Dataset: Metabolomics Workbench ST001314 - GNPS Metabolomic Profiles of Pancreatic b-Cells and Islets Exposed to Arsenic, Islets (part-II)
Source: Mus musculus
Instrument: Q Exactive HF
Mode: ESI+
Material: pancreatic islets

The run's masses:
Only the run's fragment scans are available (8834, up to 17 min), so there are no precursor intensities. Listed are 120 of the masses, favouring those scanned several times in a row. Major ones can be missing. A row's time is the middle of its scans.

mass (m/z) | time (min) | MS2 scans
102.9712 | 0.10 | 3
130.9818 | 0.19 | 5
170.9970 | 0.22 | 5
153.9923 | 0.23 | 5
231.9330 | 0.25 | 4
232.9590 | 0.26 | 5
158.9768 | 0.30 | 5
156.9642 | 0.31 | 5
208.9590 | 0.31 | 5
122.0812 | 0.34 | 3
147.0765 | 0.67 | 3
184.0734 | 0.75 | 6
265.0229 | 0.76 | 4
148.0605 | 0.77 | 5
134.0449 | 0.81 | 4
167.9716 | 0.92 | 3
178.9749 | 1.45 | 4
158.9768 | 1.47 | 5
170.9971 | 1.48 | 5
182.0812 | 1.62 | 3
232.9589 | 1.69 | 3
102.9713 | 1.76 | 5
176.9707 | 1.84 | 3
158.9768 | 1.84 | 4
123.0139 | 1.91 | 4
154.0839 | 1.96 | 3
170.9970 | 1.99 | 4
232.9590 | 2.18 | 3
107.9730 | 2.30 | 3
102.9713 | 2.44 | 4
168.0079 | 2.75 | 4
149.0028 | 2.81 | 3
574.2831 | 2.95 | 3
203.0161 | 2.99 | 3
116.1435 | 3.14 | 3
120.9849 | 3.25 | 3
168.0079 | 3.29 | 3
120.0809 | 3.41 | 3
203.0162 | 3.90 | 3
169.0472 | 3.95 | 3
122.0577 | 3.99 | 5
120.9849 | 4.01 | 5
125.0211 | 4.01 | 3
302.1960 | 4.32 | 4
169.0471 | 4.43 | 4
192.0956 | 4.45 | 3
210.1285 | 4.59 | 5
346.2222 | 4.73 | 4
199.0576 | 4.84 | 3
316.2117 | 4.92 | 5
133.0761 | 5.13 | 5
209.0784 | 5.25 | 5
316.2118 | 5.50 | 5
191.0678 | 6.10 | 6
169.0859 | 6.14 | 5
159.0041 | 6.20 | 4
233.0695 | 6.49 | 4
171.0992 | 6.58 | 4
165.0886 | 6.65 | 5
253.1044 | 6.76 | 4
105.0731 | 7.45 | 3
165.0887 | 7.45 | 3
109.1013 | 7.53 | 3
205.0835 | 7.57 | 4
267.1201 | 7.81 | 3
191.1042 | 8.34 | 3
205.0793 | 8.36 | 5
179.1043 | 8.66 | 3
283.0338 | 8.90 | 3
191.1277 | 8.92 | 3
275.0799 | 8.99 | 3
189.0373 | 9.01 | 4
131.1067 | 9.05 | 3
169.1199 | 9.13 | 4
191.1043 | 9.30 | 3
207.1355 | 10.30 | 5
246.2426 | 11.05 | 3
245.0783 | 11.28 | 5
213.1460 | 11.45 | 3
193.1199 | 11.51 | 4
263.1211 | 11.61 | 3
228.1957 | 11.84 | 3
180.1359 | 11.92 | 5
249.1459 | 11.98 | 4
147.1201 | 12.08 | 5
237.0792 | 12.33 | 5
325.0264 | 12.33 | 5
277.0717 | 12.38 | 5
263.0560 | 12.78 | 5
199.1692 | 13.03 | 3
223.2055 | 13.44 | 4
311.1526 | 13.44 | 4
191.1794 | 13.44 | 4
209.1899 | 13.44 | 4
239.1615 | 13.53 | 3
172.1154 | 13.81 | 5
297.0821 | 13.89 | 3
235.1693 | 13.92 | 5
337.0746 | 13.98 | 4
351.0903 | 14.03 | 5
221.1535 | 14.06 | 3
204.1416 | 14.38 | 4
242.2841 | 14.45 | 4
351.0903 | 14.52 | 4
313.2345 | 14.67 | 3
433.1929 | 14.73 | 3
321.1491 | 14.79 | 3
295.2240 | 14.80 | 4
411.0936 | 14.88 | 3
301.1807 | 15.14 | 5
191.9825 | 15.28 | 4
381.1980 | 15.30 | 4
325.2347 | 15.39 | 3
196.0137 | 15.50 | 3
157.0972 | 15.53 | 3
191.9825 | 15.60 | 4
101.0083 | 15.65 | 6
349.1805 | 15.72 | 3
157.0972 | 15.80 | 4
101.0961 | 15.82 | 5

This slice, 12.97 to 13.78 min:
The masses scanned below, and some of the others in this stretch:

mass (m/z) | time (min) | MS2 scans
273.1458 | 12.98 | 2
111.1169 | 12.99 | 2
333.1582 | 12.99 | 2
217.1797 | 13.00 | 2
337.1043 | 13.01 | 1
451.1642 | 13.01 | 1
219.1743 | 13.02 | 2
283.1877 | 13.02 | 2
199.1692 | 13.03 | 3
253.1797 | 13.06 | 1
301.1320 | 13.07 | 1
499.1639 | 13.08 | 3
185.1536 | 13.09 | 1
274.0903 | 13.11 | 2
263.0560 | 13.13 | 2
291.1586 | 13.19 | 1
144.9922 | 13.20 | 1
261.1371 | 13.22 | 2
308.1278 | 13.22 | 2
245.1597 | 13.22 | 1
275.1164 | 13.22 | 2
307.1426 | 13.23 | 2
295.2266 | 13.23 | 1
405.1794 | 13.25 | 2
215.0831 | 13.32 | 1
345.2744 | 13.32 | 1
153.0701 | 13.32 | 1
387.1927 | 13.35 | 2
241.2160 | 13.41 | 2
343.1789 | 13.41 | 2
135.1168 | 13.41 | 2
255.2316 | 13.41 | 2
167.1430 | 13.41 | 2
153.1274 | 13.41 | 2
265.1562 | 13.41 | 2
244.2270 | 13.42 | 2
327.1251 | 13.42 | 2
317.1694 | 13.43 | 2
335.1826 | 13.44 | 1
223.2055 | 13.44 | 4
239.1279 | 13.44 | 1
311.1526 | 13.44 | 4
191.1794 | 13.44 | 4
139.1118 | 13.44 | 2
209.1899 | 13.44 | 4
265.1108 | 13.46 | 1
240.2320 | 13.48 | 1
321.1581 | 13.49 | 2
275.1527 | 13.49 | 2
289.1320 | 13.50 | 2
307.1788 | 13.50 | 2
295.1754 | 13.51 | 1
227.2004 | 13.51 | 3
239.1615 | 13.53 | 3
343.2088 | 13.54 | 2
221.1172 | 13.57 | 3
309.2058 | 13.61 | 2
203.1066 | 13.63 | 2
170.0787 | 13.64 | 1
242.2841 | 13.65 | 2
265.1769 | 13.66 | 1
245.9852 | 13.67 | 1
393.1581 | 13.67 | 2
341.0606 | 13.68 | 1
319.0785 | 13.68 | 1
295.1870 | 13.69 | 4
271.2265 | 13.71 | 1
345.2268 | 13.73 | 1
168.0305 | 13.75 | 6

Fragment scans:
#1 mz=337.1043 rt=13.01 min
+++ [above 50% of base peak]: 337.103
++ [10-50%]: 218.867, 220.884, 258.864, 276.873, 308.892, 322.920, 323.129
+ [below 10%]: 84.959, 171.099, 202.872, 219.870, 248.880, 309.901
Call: Tentative composition C15H22KO6+. This ion alone may not settle the call. Some main peaks are unassigned, so the spectrum may be mixed.

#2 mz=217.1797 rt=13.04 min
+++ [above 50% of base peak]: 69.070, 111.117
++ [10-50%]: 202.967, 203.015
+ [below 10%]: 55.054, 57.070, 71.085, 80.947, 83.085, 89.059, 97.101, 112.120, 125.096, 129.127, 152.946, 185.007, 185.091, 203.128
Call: Ion C12H25O3+, likely [M+H]+ of C12H24O3; structure open.
Peak formulas, by exact mass:
- 55.054 C4H7+ (loss of C8H18O3)
- 69.070 C5H9+ (loss of C7H16O3)
- 83.085 C6H11+ (loss of C6H14O3)
- 111.117 C8H15+ (loss of C4H10O3)
Possible structures for C12H24O3 [M+H]+ (probability):
- CC(C)C(=O)OCC(C)(C)C(O)C(C)C, p=0.20
- not listed, p=0.80

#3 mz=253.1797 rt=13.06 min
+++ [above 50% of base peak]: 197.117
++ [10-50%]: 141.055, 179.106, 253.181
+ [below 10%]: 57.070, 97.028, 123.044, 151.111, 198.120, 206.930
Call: Ion C15H25O3+, likely [M+H]+ of C15H24O3; structure open.
Peak formulas, by exact mass:
- 57.070 C4H9+ (loss of C11H16O3)
- 97.028 C5H5O2+ (loss of C10H20O)
- 123.044 C7H7O2+ (loss of C8H18O)
- 141.055 C7H9O3+ (loss of C8H16)
- 179.106 C11H15O2+ (loss of C4H10O)
- 197.117 C11H17O3+ (loss of C4H8)
- 253.181 C15H25O3+ precursor
Possible structures for C15H24O3 [M+H]+ (probability):
- 5,7-ditert-butyl-8-oxabicyclo[3.2.1]octane-3,6-dione, CC(C)(C)C1C(=O)C2(C(C)(C)C)CC(=O)CC1O2, p=0.09
- CC(C)(C)CC(=O)C=CC=CC(=O)OC(C)(C)C (in silico), p=0.04
- not listed, p=0.87

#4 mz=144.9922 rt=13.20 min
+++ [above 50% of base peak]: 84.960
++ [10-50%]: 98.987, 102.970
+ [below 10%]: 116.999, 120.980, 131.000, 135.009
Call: Likely inorganic or metal-containing ion.

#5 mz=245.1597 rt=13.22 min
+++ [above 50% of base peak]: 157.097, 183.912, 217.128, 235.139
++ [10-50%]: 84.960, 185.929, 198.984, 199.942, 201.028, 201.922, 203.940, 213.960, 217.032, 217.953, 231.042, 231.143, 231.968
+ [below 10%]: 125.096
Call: Neutral losses: C2H4 to 217.128.

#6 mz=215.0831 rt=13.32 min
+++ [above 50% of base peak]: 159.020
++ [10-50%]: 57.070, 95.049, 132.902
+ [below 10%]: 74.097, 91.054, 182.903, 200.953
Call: Tentative composition C10H16O3P+. The call may need more than this one scan.
Peak formulas, by exact mass:
- 57.070 C4H9+ (loss of C6H7O3P)
- 91.054 C7H7+ (loss of C3H9O3P)
- 159.020 C6H8O3P+ (loss of C4H8)

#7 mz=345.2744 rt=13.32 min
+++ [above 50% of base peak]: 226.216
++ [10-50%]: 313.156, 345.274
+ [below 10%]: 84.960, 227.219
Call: Ranked ion formulas (unconfirmed): C18H37N2O4+ 0.34.

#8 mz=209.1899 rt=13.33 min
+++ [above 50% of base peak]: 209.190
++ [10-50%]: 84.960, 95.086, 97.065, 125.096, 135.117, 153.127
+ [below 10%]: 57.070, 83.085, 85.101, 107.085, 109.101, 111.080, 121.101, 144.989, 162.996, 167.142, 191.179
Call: Ion formula C14H25O+; adduct and structure open.
Peak formulas, by exact mass:
- 57.070 C4H9+ (loss of C10H16O)
- 83.085 C6H11+ (loss of C8H14O)
- 85.101 C6H13+ (loss of C8H12O)
- 95.086 C7H11+ (loss of C7H14O)
- 97.065 C6H9O+ (loss of C8H16)
- 107.085 C8H11+ (loss of C6H14O)
- 109.101 C8H13+ (loss of C6H12O)
- 111.080 C7H11O+ (loss of C7H14)
- 121.101 C9H13+ (loss of C5H12O)
- 125.096 C8H13O+ (loss of C6H12)
- 135.117 C10H15+ (loss of C4H10O)
- 153.127 C10H17O+ (loss of C4H8)
- 167.142 C11H19O+ (loss of C3H6)
- 191.179 C14H23+ (loss of H2O)
- 209.190 C14H25O+ precursor

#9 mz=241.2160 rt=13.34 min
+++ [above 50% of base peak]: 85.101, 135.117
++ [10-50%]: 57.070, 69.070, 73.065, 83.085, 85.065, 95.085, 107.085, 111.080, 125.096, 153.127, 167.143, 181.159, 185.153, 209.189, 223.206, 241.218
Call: Ion C15H29O2+, likely [M+H]+ of C15H28O2; structure open.
Peak formulas, by exact mass:
- 57.070 C4H9+ (loss of C11H20O2)
- 69.070 C5H9+ (loss of C10H20O2)
- 73.065 C4H9O+ (loss of C11H20O)
- 83.085 C6H11+ (loss of C9H18O2)
- 85.065 C5H9O+ (loss of C10H20O)
- 85.101 C6H13+ (loss of C9H16O2)
- 95.085 C7H11+ (loss of C8H18O2)
- 107.085 C8H11+
- 111.080 C7H11O+ (loss of C8H18O)
- 125.096 C8H13O+ (loss of C7H16O)
- 153.127 C10H17O+ (loss of C5H12O)
- 167.143 C11H19O+ (loss of C4H10O)
- 181.159 C12H21O+ (loss of C3H8O)
- 185.153 C11H21O2+ (loss of C4H8)
- 209.189 C14H25O+ (loss of CH4O)
- 223.206 C15H27O+ (loss of H2O)
- 241.218 C15H29O2+ precursor

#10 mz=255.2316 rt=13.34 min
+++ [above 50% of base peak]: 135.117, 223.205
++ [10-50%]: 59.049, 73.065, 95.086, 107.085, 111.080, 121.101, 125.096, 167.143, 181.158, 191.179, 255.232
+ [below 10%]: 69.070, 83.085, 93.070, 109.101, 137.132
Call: Ion formula C16H31O2+; adduct and structure open.
Peak formulas, by exact mass:
- 59.049 C3H7O+ (loss of C13H24O)
- 69.070 C5H9+ (loss of C11H22O2)
- 73.065 C4H9O+ (loss of C12H22O)
- 83.085 C6H11+ (loss of C10H20O2)
- 93.070 C7H9+
- 95.086 C7H11+ (loss of C9H20O2)
- 107.085 C8H11+
- 109.101 C8H13+ (loss of C8H18O2)
- 111.080 C7H11O+ (loss of C9H20O)
- 121.101 C9H13+
- 125.096 C8H13O+ (loss of C8H18O)
- 135.117 C10H15+
- 137.132 C10H17+ (loss of C6H14O2)
- 167.143 C11H19O+ (loss of C5H12O)
- 181.158 C12H21O+ (loss of C4H10O)
- 191.179 C14H23+
- 223.205 C15H27O+ (loss of CH4O)
- 255.232 C16H31O2+ precursor

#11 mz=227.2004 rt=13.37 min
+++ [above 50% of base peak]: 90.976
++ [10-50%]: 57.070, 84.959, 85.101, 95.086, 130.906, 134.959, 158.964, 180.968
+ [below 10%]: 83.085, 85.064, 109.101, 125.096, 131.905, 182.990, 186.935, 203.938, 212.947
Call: Ion C14H27O2+, likely [M+H]+ of C14H26O2; structure open. Some main peaks are unassigned, so the spectrum may be mixed.

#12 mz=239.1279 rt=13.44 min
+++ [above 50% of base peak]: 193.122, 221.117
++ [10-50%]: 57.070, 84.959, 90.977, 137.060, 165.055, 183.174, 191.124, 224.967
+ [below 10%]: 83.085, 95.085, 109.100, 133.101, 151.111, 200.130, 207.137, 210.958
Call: Ion C13H19O4+, likely [M+H]+ of C13H18O4; structure open.
Peak formulas, by exact mass:
- 57.070 C4H9+ (loss of C9H10O4)
- 83.085 C6H11+ (loss of C7H8O4)
- 95.085 C7H11+ (loss of C6H8O4)
- 109.100 C8H13+ (loss of C5H6O4)
- 133.101 C10H13+ (loss of C3H6O4)
- 137.060 C8H9O2+ (loss of C5H10O2)
- 151.111 C10H15O+ (loss of C3H4O3)
- 165.055 C9H9O3+ (loss of C4H10O)
- 193.122 C12H17O2+ (loss of CH2O2)
- 221.117 C13H17O3+ (loss of H2O)

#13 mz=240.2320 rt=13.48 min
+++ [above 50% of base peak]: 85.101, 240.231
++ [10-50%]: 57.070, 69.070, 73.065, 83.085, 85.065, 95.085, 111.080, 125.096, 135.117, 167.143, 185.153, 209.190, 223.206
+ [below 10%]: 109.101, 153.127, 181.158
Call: Ion formula C15H30NO+; adduct and structure open. This ion alone may not settle the call.
Peak formulas, by exact mass:
- 57.070 C4H9+ (loss of C11H21NO)
- 69.070 C5H9+ (loss of C10H21NO)
- 73.065 C4H9O+ (loss of C11H21N)
- 83.085 C6H11+ (loss of C9H19NO)
- 85.065 C5H9O+ (loss of C10H21N)
- 85.101 C6H13+ (loss of C9H17NO)
- 95.085 C7H11+ (loss of C8H19NO)
- 109.101 C8H13+ (loss of C7H17NO)
- 111.080 C7H11O+ (loss of C8H19N)
- 125.096 C8H13O+ (loss of C7H17N)
- 153.127 C10H17O+ (loss of C5H13N)
- 167.143 C11H19O+ (loss of C4H11N)
- 181.158 C12H21O+ (loss of C3H9N)
- 209.190 C14H25O+ (loss of CH5N)
- 223.206 C15H27O+ (loss of NH3)
- 240.231 C15H30NO+ precursor

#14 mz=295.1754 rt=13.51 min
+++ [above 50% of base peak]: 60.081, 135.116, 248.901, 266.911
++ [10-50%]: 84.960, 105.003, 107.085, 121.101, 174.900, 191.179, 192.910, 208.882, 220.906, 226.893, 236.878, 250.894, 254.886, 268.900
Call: Unassigned.

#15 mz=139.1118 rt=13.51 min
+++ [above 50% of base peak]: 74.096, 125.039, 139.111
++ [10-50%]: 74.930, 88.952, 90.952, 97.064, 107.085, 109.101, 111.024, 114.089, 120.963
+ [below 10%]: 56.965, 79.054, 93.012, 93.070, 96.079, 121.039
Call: Tentative composition C9H15O+.

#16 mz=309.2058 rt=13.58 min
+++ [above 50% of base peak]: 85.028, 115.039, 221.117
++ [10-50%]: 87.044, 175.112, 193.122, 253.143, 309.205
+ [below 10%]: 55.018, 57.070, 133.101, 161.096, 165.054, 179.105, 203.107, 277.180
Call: Ion formula C18H29O4+; adduct and structure open.
Peak formulas, by exact mass:
- 57.070 C4H9+
- 85.028 C4H5O2+
- 87.044 C4H7O2+
- 115.039 C5H7O3+ (loss of C13H22O)
- 133.101 C10H13+ (loss of C8H16O4)
- 161.096 C11H13O+ (loss of C7H16O3)
- 165.054 C9H9O3+ (loss of C9H20O)
- 175.112 C12H15O+ (loss of C6H14O3)
- 193.122 C12H17O2+ (loss of C6H12O2)
- 221.117 C13H17O3+ (loss of C5H12O)
- 253.143 C14H21O4+ (loss of C4H8)
- 277.180 C17H25O3+ (loss of CH4O)
- 309.205 C18H29O4+ precursor

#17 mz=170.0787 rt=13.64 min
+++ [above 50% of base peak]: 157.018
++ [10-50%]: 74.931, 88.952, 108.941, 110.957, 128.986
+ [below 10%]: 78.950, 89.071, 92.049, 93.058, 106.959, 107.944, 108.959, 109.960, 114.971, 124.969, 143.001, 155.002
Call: Tentative composition C6H13NNaO3+. This ion alone may not settle the call. Some main peaks are unassigned, so the spectrum may be mixed.

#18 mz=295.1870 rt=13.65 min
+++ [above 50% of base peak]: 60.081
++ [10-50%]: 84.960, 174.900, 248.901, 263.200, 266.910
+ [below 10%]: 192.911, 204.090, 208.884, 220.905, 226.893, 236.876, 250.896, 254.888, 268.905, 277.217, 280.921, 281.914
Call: Tentative composition C12H27N2O6+. The call may need more than this one scan.
Peak formulas, by exact mass:
- 60.081 C3H10N+
Possible structures for C12H23NO6 [M+NH4]+ (probability):
- CCC(C)OC1OC(CO)C(O)C(O)C1NC(C)=O, p=0.05
- CCCCOC1OC(CO)C(O)C(O)C1NC(C)=O, p=0.05
- tert-Butyl 2-acetamido-2-deoxy-b-glucopyranoside, CC(=O)NC1C(OC(C)(C)C)OC(CO)C(O)C1O, p=0.05
- not listed, p=0.85

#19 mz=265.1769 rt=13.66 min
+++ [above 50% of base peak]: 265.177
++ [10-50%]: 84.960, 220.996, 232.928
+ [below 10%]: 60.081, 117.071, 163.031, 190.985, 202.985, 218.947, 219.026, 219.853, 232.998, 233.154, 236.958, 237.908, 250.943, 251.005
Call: No annotation.

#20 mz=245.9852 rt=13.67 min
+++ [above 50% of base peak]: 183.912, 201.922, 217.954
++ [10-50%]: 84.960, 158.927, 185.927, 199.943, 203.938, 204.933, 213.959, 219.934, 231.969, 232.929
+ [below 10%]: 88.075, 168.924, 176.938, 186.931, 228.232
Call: Likely inorganic or metal-containing ion.

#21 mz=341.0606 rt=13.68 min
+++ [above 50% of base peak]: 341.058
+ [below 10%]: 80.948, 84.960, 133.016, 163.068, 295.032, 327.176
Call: Ion formula C20H14NaO2S+; adduct and structure open. This ion alone may not settle the call.

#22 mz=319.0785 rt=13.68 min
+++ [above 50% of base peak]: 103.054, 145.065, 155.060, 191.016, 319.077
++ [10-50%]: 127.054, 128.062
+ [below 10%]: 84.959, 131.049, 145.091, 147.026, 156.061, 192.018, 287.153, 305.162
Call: Ion C20H15O2S+, likely [M+H]+ of C20H14O2S; structure open. Class: Naphthalenes.
Peak formulas, by exact mass:
- 103.054 C8H7+
- 127.054 C10H7+ (loss of C10H8O2S)
- 128.062 C10H8+•
- 145.065 C10H9O+ (loss of C10H6OS)
- 147.026 C9H7S+ (loss of C11H8O2)
- 191.016 C10H7O2S+ (loss of C10H8)
- 319.077 C20H15O2S+ precursor
Possible structures for C20H14O2S [M+H]+ (probability):
- 2-naphthalen-2-ylsulfonylnaphthalene, O=S(=O)(c1ccc2ccccc2c1)c1ccc2ccccc2c1, p=0.24
- 2-naphthalen-1-ylsulfonylnaphthalene, O=S(=O)(c1ccc2ccccc2c1)c1cccc2ccccc12, p=0.12
- 1-naphthalen-1-ylsulfonylnaphthalene, O=S(=O)(c1cccc2ccccc12)c1cccc2ccccc12, p=0.07
- not listed, p=0.57

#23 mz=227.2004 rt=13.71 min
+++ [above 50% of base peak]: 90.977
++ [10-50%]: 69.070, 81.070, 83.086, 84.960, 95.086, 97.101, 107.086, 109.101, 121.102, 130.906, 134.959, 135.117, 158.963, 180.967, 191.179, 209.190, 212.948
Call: Ion C14H27O2+, likely [M+H]+ of C14H26O2; structure open. Some main peaks are unassigned, so the spectrum may be mixed.

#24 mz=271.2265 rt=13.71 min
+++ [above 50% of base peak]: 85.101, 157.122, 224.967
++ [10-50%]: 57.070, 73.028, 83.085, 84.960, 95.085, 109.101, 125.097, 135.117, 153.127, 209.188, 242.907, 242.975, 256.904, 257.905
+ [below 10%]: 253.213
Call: Ion C16H31O3+, likely [M+H]+ of C16H30O3; structure open.
Peak formulas, by exact mass:
- 57.070 C4H9+
- 73.028 C3H5O2+ (loss of C13H26O)
- 83.085 C6H11+ (loss of C10H20O3)
- 85.101 C6H13+ (loss of C10H18O3)
- 95.085 C7H11+ (loss of C9H20O3)
- 109.101 C8H13+ (loss of C8H18O3)
- 125.097 C8H13O+ (loss of C8H18O2)
- 135.117 C10H15+
- 153.127 C10H17O+ (loss of C6H14O2)
- 157.122 C9H17O2+ (loss of C7H14O)

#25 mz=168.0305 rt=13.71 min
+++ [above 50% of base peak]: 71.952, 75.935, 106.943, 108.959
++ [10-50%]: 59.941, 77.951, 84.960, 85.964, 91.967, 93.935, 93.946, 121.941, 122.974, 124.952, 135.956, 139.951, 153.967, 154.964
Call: Likely inorganic or metal-containing ion.

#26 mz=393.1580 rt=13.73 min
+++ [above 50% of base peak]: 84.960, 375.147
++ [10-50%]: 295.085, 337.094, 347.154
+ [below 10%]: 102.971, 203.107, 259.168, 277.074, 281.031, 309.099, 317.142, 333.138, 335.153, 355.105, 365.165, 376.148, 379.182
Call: Neutral losses: H2O to 375.147, C4H8 to 337.094.

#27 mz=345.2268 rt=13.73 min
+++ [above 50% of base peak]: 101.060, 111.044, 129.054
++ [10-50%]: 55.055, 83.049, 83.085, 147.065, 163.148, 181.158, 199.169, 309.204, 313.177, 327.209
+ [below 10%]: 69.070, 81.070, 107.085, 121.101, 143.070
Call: Ion C18H33O6+, likely [M+H]+ of C18H32O6; structure open.
Peak formulas, by exact mass:
- 55.055 C4H7+
- 69.070 C5H9+
- 81.070 C6H9+
- 83.049 C5H7O+
- 83.085 C6H11+
- 101.060 C5H9O2+
- 107.085 C8H11+
- 111.044 C6H7O2+
- 121.101 C9H13+
- 129.054 C6H9O3+
- 143.070 C7H11O3+
- 147.065 C6H11O4+ (loss of C12H22O2)
- 163.148 C12H19+ (loss of C6H14O6)
- 181.158 C12H21O+ (loss of C6H12O5)
- 199.169 C12H23O2+ (loss of C6H10O4)
Possible structures for C18H32O6 [M+H]+ (probability):
- O=C(O)CCCCCCCCCCCOC(=O)CCCCC(=O)O (in silico), p=0.12
- not listed, p=0.88

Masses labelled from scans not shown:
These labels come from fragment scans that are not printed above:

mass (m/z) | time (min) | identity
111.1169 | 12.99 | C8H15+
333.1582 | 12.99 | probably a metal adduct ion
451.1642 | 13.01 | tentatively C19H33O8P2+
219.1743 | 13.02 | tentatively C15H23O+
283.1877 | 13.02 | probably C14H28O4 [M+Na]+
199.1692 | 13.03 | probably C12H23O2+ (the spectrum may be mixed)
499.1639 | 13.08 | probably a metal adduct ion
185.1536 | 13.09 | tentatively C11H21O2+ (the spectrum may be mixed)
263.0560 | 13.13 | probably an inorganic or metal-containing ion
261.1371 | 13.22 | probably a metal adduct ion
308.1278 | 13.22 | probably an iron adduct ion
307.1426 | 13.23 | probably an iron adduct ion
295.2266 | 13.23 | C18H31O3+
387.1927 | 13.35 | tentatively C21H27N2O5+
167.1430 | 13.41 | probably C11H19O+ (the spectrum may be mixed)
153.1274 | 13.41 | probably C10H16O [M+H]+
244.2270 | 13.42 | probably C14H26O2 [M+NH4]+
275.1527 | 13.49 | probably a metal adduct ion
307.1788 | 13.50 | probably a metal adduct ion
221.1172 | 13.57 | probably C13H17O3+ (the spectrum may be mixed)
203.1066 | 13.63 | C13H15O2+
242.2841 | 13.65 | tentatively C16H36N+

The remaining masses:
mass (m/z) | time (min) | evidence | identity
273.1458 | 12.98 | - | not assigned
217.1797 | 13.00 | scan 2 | probably C12H24O3 [M+H]+
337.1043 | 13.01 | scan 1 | tentatively C15H22KO6+ (the spectrum may be mixed)
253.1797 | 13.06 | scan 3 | probably C15H24O3 [M+H]+
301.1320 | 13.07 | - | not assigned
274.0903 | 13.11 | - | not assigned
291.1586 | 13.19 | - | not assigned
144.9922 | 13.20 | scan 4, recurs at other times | probably an inorganic or metal-containing ion (perhaps background, or a peak's tail)
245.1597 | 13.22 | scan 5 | not assigned
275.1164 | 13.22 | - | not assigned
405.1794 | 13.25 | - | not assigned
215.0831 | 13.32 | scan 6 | tentatively C10H16O3P+
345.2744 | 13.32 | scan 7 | not assigned
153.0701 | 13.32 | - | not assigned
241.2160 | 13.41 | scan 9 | probably C15H28O2 [M+H]+
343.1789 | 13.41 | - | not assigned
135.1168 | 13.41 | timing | probably [M+H-H2O]+ of the molecule that gives 153.1274 (C10H16O)
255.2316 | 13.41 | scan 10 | C16H31O2+
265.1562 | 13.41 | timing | probably [M+K]+ of the molecule that gives 244.2270 (C14H26O2)
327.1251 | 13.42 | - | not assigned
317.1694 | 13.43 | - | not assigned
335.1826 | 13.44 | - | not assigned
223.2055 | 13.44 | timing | probably [M+H-H2O]+ of the molecule that gives 241.2160 (C15H28O2)
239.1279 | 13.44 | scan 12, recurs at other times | probably C13H18O4 [M+H]+ (perhaps background, or a peak's tail)
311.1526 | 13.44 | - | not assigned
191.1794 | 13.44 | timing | probably [M+H-2H2O]+ of the molecule that gives 227.2004 (C14H26O2)
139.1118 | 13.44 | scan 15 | tentatively C9H15O+
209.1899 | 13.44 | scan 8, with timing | probably [M+H-H2O]+ of the molecule that gives 227.2004 (C14H26O2)
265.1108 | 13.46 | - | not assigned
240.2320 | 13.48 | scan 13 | probably C15H30NO+
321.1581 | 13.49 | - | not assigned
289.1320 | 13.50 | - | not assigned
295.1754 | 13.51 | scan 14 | not assigned
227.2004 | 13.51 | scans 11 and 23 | probably C14H26O2 [M+H]+ (the spectrum may be mixed)
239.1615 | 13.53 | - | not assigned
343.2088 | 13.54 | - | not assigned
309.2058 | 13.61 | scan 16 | C18H29O4+
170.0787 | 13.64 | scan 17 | tentatively C6H13NNaO3+ (the spectrum may be mixed)
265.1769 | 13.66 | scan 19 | not assigned
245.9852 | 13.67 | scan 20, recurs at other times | probably an inorganic or metal-containing ion (perhaps background, or a peak's tail)
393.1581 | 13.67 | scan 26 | not assigned
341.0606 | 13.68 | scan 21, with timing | probably [M+Na]+ of the molecule that gives 319.0785 (C20H14O2S)
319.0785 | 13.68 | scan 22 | probably C20H14O2S [M+H]+
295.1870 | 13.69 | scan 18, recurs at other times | tentatively C12H27N2O6+ (perhaps background, or a peak's tail)
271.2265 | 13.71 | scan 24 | probably C16H30O3 [M+H]+
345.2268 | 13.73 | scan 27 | probably C18H32O6 [M+H]+
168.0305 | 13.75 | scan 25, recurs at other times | probably an inorganic or metal-containing ion (perhaps background, or a peak's tail)

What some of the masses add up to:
- At 13.41 min, 2 masses probably come from one molecule, C15H28O2: 241.2160 [M+H]+ and 223.2055 [M+H-H2O]+.
- At 13.41 min, 2 masses probably come from one molecule, C10H16O: 153.1274 [M+H]+ and 135.1168 [M+H-H2O]+.
- At 13.42 min, 2 masses probably come from one molecule, C14H26O2: 244.2270 [M+NH4]+ and 265.1562 [M+K]+.
- At 13.51 min, 3 masses probably come from one molecule, C14H26O2: 227.2004 [M+H]+, 209.1899 [M+H-H2O]+ and 191.1794 [M+H-2H2O]+.
- At 13.68 min, 2 masses probably come from one molecule, C20H14O2S: 319.0785 [M+H]+ and 341.0606 [M+Na]+.